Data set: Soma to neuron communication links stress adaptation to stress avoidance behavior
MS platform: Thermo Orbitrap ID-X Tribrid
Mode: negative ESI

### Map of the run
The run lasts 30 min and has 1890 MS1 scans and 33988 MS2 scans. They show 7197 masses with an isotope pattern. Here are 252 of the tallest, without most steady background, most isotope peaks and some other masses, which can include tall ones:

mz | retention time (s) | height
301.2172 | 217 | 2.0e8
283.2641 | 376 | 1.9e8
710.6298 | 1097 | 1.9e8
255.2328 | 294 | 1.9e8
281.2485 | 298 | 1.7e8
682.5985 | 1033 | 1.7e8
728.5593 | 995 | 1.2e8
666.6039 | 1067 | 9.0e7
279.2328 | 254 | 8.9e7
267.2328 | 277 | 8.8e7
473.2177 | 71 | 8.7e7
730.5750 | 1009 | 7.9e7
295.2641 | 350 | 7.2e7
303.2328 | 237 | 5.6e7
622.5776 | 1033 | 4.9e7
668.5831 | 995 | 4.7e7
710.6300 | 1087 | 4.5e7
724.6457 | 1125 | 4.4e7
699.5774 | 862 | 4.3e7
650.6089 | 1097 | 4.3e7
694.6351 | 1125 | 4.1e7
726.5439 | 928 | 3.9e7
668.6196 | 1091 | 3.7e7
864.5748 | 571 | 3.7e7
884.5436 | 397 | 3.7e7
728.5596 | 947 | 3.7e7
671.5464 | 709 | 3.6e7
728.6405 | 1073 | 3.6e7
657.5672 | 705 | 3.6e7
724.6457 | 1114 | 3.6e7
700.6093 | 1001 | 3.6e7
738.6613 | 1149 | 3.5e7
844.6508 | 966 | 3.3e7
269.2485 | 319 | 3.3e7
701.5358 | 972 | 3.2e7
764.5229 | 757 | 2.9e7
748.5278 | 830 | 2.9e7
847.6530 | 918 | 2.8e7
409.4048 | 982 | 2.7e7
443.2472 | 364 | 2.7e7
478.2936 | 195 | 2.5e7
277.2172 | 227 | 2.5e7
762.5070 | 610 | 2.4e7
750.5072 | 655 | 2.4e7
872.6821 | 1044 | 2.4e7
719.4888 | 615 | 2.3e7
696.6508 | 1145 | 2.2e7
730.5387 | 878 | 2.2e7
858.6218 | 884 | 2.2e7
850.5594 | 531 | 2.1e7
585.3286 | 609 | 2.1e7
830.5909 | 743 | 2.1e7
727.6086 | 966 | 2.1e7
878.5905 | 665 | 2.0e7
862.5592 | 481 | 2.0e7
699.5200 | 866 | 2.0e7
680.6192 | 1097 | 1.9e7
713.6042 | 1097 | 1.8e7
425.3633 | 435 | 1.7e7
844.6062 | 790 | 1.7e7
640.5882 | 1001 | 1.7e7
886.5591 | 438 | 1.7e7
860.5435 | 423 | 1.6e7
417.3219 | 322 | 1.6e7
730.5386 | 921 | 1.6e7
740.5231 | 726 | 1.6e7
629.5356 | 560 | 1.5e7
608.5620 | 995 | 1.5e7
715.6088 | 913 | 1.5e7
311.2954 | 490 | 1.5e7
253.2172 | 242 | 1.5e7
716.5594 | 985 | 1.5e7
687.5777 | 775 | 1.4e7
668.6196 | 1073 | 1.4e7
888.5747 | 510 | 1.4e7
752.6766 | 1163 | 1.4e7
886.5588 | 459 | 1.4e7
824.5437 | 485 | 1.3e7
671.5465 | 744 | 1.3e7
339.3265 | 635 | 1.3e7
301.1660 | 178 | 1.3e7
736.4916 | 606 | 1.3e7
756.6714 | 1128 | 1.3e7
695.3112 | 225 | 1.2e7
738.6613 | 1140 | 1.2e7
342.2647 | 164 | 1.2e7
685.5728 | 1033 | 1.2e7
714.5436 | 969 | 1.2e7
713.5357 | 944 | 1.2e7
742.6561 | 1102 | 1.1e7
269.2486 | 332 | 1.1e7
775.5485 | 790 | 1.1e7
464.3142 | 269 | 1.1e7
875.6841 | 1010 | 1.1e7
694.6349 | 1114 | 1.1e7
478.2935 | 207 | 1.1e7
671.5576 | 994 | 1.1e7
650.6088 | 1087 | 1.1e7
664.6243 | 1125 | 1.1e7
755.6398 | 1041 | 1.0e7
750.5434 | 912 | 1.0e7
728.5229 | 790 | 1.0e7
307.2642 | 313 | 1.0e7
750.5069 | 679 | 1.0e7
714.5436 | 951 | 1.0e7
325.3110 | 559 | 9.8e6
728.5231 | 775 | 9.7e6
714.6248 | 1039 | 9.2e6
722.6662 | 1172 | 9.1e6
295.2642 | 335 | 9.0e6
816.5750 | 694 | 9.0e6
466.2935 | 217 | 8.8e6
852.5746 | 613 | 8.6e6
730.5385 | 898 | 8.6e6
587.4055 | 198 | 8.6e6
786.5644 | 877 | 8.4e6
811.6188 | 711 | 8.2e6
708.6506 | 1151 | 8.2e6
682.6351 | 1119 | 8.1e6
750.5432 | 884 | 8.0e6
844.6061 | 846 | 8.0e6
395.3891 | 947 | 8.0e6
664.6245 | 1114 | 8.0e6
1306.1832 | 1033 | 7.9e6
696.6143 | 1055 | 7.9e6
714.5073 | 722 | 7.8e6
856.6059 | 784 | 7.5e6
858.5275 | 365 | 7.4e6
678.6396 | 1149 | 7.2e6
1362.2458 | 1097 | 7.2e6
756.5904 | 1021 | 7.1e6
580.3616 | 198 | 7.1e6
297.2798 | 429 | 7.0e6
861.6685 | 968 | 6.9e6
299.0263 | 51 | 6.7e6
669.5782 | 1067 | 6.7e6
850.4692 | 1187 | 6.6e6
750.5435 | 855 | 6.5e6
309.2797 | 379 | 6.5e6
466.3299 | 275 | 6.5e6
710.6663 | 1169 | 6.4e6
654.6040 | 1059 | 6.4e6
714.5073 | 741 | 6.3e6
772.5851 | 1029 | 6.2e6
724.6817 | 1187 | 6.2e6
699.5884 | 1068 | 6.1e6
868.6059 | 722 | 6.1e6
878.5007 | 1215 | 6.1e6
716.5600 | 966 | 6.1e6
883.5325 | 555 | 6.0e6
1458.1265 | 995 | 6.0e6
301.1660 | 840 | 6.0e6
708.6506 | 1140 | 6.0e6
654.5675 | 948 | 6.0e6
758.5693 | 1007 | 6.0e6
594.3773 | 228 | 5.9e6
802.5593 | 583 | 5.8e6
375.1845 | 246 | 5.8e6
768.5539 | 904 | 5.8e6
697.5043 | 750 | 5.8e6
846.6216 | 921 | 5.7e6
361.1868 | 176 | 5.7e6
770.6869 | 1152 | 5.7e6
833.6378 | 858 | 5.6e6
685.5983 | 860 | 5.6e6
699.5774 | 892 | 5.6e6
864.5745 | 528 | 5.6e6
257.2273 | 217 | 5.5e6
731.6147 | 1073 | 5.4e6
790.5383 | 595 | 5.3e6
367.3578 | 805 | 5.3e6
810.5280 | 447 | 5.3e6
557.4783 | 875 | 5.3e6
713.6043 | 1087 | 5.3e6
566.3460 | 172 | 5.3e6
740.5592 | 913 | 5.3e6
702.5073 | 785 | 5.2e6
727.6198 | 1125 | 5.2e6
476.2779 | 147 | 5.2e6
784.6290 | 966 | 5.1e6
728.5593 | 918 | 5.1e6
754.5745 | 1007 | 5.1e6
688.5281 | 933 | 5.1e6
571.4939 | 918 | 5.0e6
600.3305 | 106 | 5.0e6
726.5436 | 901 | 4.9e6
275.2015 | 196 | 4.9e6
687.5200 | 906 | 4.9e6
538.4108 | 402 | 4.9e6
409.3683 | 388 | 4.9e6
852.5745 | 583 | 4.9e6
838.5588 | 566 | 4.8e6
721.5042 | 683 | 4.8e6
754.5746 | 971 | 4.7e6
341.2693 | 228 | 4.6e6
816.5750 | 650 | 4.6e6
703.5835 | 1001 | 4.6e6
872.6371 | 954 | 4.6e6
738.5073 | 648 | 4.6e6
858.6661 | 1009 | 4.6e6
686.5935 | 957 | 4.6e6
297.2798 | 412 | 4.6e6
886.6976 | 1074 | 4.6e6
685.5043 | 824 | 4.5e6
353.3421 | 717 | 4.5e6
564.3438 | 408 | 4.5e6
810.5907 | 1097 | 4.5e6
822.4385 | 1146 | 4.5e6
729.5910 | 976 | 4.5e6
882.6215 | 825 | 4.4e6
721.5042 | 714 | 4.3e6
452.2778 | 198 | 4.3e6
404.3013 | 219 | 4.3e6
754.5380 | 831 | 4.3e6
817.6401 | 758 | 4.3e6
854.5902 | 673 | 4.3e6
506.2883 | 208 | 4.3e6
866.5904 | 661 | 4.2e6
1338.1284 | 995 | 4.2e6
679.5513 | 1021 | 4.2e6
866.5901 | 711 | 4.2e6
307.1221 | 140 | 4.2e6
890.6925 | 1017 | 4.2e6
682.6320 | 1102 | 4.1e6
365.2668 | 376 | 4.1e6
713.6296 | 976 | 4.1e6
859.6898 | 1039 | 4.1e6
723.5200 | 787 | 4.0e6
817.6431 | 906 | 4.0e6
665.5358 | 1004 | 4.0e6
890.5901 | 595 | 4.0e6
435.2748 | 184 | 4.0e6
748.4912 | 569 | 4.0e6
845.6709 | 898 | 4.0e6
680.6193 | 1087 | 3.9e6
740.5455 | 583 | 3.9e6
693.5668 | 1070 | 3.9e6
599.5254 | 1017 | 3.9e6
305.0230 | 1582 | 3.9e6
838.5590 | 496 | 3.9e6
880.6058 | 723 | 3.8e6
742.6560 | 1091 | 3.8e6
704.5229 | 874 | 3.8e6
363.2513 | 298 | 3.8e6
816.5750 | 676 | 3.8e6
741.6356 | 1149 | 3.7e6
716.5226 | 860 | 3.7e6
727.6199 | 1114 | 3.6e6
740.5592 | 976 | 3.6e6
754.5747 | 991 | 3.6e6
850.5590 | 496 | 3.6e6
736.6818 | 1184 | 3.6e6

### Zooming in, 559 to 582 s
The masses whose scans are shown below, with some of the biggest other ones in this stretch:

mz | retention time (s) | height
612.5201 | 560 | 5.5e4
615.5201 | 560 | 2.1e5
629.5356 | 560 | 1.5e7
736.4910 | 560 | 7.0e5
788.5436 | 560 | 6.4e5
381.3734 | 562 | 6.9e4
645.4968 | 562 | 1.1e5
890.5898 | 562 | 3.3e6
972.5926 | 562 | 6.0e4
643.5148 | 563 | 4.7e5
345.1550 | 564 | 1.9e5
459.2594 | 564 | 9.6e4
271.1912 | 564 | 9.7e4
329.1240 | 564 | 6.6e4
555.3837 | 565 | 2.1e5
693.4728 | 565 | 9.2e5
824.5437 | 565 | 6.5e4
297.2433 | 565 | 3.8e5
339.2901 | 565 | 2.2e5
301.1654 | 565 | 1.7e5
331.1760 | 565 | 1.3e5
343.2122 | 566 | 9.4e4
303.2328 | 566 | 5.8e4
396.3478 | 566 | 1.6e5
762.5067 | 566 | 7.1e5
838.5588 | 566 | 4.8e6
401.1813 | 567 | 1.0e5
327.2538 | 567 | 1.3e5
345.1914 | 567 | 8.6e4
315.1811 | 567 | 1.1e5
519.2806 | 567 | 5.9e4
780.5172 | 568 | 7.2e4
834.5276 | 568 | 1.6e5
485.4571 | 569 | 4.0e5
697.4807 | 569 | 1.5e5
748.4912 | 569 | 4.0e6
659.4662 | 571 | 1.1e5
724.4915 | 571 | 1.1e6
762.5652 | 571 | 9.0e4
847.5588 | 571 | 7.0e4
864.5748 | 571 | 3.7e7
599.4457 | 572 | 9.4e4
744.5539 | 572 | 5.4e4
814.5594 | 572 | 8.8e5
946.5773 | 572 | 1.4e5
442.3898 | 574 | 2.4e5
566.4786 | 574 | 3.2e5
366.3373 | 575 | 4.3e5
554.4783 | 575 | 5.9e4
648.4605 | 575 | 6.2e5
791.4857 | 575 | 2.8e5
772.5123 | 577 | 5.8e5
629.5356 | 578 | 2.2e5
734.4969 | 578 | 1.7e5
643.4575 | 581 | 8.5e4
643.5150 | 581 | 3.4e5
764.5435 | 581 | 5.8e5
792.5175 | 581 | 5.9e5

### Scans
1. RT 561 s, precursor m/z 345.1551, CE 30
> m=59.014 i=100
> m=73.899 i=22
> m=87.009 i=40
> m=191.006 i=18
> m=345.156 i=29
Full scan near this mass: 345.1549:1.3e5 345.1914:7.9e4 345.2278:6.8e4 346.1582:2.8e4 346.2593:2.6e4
The ion is C16H25O8-. Estimated probability 0.93.
Peaks:
345.156 = C16H25O8- precursor
87.009 = C3H3O3-
59.014 = C2H3O2-

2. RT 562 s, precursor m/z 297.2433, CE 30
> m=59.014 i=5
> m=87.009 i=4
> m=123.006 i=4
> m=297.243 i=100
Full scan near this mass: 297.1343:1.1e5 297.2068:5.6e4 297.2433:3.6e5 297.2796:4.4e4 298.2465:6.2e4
The ion is C18H33O3-. Estimated probability 0.92.
Peaks:
297.243 = C18H33O3- precursor
87.009 = C3H3O3-
59.014 = C2H3O2-

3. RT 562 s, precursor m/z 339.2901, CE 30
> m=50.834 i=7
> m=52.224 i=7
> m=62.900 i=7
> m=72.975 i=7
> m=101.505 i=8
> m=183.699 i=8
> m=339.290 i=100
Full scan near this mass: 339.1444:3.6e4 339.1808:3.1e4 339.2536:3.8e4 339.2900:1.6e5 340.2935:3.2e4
Best ion formula, uncertain: C21H39O3-. This scan alone may not settle the call.

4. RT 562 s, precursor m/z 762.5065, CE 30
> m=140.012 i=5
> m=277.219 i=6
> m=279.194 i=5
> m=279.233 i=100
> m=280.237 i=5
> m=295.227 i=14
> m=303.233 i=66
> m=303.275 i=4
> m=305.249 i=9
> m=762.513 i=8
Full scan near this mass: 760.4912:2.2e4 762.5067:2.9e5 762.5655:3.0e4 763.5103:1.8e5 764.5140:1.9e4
PE 18:2_20:4, C43H74NO8P, [M-H]-; phosphatidylethanolamine by its class-specific fragments.
Peaks:
762.513 = C43H73NO8P- precursor
305.249 = C20H33O2-
303.233 = C20H31O2-
295.227 = C18H31O3-
279.233 = C18H31O2-
140.012 = C2H7NO4P-

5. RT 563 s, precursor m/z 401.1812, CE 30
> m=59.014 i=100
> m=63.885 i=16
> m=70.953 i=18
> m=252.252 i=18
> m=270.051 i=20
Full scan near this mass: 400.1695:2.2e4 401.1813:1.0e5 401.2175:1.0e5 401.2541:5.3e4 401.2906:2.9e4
Best ion formula, uncertain: C19H29O9-. Estimated probability 0.79. The spectrum may be mixed.
Peaks:
59.014 = C2H3O2-

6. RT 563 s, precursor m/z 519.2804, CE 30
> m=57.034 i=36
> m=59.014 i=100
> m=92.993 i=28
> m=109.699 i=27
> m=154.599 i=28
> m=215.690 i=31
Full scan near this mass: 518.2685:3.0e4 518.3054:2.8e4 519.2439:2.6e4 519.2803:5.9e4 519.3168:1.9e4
Best ion formula, uncertain: C25H43O11-. Another ion of the same compound would help confirm this. Estimated probability 0.62. The spectrum may be mixed.
Peaks:
59.014 = C2H3O2-
57.034 = C3H5O-

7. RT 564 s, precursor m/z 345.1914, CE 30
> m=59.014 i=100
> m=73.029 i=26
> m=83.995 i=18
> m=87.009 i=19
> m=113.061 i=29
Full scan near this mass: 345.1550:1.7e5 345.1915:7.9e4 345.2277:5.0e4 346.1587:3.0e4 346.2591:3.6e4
The ion is C17H29O7-. Estimated probability 0.99.
Peaks:
113.061 = C6H9O2-
87.009 = C3H3O3-
73.029 = C3H5O2-
59.014 = C2H3O2-

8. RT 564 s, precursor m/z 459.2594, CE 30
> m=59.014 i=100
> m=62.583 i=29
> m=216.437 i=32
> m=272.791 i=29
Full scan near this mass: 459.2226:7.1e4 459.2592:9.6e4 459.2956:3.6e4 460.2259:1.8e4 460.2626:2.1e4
Best ion formula, uncertain: C23H39O9-. This scan alone may not settle the call. Estimated probability 0.83. The spectrum may be mixed.
Peaks:
59.014 = C2H3O2-

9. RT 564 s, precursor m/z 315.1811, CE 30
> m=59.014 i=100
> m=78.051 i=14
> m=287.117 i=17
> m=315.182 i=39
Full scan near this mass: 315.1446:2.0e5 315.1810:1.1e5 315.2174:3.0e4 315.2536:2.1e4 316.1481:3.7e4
The ion is C16H27O6-. Estimated probability 0.90.
Peaks:
315.182 = C16H27O6- precursor
59.014 = C2H3O2-

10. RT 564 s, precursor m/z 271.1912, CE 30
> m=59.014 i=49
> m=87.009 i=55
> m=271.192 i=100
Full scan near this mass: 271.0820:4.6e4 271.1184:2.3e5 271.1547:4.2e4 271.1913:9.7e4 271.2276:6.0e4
The ion is C15H27O4-. Estimated probability 0.99.
Peaks:
271.192 = C15H27O4- precursor
87.009 = C3H3O3- loss of C12H24O
59.014 = C2H3O2-

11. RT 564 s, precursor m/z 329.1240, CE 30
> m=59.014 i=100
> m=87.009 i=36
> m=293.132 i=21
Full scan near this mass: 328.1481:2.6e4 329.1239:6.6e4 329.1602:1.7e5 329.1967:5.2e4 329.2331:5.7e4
Best ion formula, uncertain: C15H21O8-. Estimated probability 0.66. The spectrum may be mixed.
Peaks:
87.009 = C3H3O3-
59.014 = C2H3O2-

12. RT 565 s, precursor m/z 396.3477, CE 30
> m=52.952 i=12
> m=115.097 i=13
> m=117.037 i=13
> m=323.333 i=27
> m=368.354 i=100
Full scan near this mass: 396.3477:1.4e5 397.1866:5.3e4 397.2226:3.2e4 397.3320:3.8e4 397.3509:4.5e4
The ion is C24H46NO3-. Estimated probability 0.95.
Peaks:
368.354 = C23H46NO2- loss of CO
323.333 = C22H43O- loss of C2H3NO2

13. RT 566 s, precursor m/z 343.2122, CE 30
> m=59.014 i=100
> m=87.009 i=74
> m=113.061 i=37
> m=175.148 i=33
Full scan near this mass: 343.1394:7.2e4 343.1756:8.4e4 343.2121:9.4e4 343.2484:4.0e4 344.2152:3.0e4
The ion is C18H31O6-. Estimated probability 0.99.
Peaks:
113.061 = C6H9O2-
87.009 = C3H3O3-
59.014 = C2H3O2-

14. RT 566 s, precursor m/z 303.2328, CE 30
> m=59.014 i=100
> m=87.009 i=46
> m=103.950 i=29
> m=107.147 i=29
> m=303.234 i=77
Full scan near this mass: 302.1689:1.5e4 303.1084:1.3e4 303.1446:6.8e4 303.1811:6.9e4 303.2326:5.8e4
The ion is C20H31O2-. Possibly formed in the source. The spectrum may be mixed.

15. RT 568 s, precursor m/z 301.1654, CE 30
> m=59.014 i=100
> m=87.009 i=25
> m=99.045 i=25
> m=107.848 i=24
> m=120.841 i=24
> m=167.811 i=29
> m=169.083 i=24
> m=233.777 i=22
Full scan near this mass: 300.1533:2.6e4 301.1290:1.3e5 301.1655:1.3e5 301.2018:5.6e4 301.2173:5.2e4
The ion is C15H25O6-. This scan alone may not settle the call. Estimated probability 0.97. The spectrum may be mixed.
Peaks:
99.045 = C5H7O2-
87.009 = C3H3O3-
59.014 = C2H3O2-

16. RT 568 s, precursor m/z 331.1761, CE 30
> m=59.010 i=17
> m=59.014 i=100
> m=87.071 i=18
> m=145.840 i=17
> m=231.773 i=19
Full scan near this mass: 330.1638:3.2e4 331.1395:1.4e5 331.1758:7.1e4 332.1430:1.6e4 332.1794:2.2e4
The ion is C16H27O7-. This scan alone may not settle the call. Estimated probability 0.94. The spectrum may be mixed.
Peaks:
59.014 = C2H3O2-

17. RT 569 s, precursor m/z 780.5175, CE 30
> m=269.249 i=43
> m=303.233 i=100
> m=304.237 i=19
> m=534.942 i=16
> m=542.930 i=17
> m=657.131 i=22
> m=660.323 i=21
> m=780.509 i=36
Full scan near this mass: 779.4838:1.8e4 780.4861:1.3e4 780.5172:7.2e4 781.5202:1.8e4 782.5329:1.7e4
Tentatively the lipid PS O-37:5 (C43H76NO9P, [M-H]-). Estimated probability 0.51.
Peaks:
303.233 = C20H31O2-
269.249 = C17H33O2-

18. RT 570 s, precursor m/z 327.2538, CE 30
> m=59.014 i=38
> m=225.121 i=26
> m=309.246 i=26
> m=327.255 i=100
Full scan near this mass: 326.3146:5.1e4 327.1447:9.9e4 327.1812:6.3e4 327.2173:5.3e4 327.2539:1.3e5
The ion is C19H35O4-. The spectrum may be mixed.

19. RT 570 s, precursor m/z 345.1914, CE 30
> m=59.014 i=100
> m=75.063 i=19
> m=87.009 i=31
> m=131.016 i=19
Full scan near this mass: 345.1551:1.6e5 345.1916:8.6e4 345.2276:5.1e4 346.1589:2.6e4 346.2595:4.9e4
Best ion formula, uncertain: C17H29O7-. Estimated probability 0.75. The spectrum may be mixed.
Peaks:
87.009 = C3H3O3-
59.014 = C2H3O2-

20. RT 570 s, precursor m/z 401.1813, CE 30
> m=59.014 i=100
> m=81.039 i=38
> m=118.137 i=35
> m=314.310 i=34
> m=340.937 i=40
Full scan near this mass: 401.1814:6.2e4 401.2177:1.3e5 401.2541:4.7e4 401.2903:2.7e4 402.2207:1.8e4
Best ion formula, uncertain: C19H29O9-. Much of the strong signal is not assigned to this ion. The spectrum may be mixed.

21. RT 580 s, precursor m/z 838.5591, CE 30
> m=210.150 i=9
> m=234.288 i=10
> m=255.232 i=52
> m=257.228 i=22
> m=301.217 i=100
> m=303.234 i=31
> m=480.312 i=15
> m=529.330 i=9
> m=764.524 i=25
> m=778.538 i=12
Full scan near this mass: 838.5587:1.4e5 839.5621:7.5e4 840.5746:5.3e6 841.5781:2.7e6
Lipid: PC 16:0_20:5 (C44H78NO8P, [M+CH3COO]-). Chain lengths come from the fragments; sn-positions and double-bond positions are open.
Peaks:
778.538 = C44H77NO8P- loss of C2H4O2
764.524 = C43H75NO8P- loss of C3H6O2
529.330 = C28H50O7P-
301.217 = C20H29O2-
255.232 = C16H31O2-
210.150 = C12H20NO2-

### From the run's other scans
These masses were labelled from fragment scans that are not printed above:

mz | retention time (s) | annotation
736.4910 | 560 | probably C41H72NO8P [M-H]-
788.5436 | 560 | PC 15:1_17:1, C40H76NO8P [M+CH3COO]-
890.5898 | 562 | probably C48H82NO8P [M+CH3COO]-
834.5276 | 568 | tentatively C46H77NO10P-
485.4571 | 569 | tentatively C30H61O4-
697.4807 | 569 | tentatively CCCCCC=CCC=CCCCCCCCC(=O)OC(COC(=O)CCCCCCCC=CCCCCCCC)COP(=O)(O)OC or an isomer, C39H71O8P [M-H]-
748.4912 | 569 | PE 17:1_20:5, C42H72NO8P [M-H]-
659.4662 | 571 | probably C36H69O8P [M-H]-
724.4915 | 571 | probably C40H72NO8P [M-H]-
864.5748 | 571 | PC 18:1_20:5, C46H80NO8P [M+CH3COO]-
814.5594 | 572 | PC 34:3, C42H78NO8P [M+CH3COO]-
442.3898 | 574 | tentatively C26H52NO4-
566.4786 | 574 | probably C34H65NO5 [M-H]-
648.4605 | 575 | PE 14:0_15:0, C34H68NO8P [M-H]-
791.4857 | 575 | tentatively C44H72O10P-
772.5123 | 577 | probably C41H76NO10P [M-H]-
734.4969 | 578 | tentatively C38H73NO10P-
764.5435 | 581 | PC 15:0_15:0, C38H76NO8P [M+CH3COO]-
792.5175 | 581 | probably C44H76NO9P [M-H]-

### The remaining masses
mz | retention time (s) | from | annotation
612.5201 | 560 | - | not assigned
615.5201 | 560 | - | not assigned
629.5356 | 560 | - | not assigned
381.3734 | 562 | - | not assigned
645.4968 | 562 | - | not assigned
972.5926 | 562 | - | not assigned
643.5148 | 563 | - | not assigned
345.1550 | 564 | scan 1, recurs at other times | C16H25O8- (perhaps background, or a peak's tail)
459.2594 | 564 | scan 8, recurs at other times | tentatively C23H39O9- (the spectrum may be mixed) (perhaps background, or a peak's tail)
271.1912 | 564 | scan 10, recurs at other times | C15H27O4- (perhaps background, or a peak's tail)
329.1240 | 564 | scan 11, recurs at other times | tentatively C15H21O8- (the spectrum may be mixed) (perhaps background, or a peak's tail)
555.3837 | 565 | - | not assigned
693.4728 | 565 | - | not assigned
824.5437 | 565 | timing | probably [M+HCOO]- of the molecule that gives 838.5588 (PC 16:0_20:5)
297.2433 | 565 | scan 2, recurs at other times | C18H33O3- (perhaps background, or a peak's tail)
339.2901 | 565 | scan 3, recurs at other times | tentatively C21H39O3- (perhaps background, or a peak's tail)
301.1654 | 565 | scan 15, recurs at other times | probably C15H25O6- (the spectrum may be mixed) (perhaps background, or a peak's tail)
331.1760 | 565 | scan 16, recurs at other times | probably C16H27O7- (the spectrum may be mixed) (perhaps background, or a peak's tail)
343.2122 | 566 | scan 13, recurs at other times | C18H31O6- (perhaps background, or a peak's tail)
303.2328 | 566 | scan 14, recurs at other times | probably C20H31O2- (the spectrum may be mixed) (perhaps background, or a peak's tail)
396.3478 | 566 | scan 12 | C24H46NO3-
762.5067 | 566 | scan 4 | PE 18:2_20:4, C43H74NO8P [M-H]-
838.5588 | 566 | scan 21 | PC 16:0_20:5, C44H78NO8P [M+CH3COO]-
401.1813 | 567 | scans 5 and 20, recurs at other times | tentatively C19H29O9- (the spectrum may be mixed) (perhaps background, or a peak's tail)
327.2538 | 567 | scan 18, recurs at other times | probably C19H35O4- (the spectrum may be mixed) (perhaps background, or a peak's tail)
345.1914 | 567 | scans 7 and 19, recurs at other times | C17H29O7- (perhaps background, or a peak's tail)
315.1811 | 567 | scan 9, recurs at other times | C16H27O6- (perhaps background, or a peak's tail)
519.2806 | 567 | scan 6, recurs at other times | tentatively C25H43O11- (the spectrum may be mixed) (perhaps background, or a peak's tail)
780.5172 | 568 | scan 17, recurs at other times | tentatively PS O-37:5, C43H76NO9P [M-H]- (perhaps background, or a peak's tail)
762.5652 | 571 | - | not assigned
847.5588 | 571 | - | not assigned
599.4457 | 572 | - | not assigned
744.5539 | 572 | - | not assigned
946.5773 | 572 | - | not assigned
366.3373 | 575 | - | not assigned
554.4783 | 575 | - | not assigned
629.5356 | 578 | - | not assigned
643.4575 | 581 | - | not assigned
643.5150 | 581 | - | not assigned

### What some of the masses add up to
- At 566 s, 2 masses probably come from one molecule, PC 16:0_20:5 (C44H78NO8P): 838.5588 [M+CH3COO]- and 824.5437 [M+HCOO]-.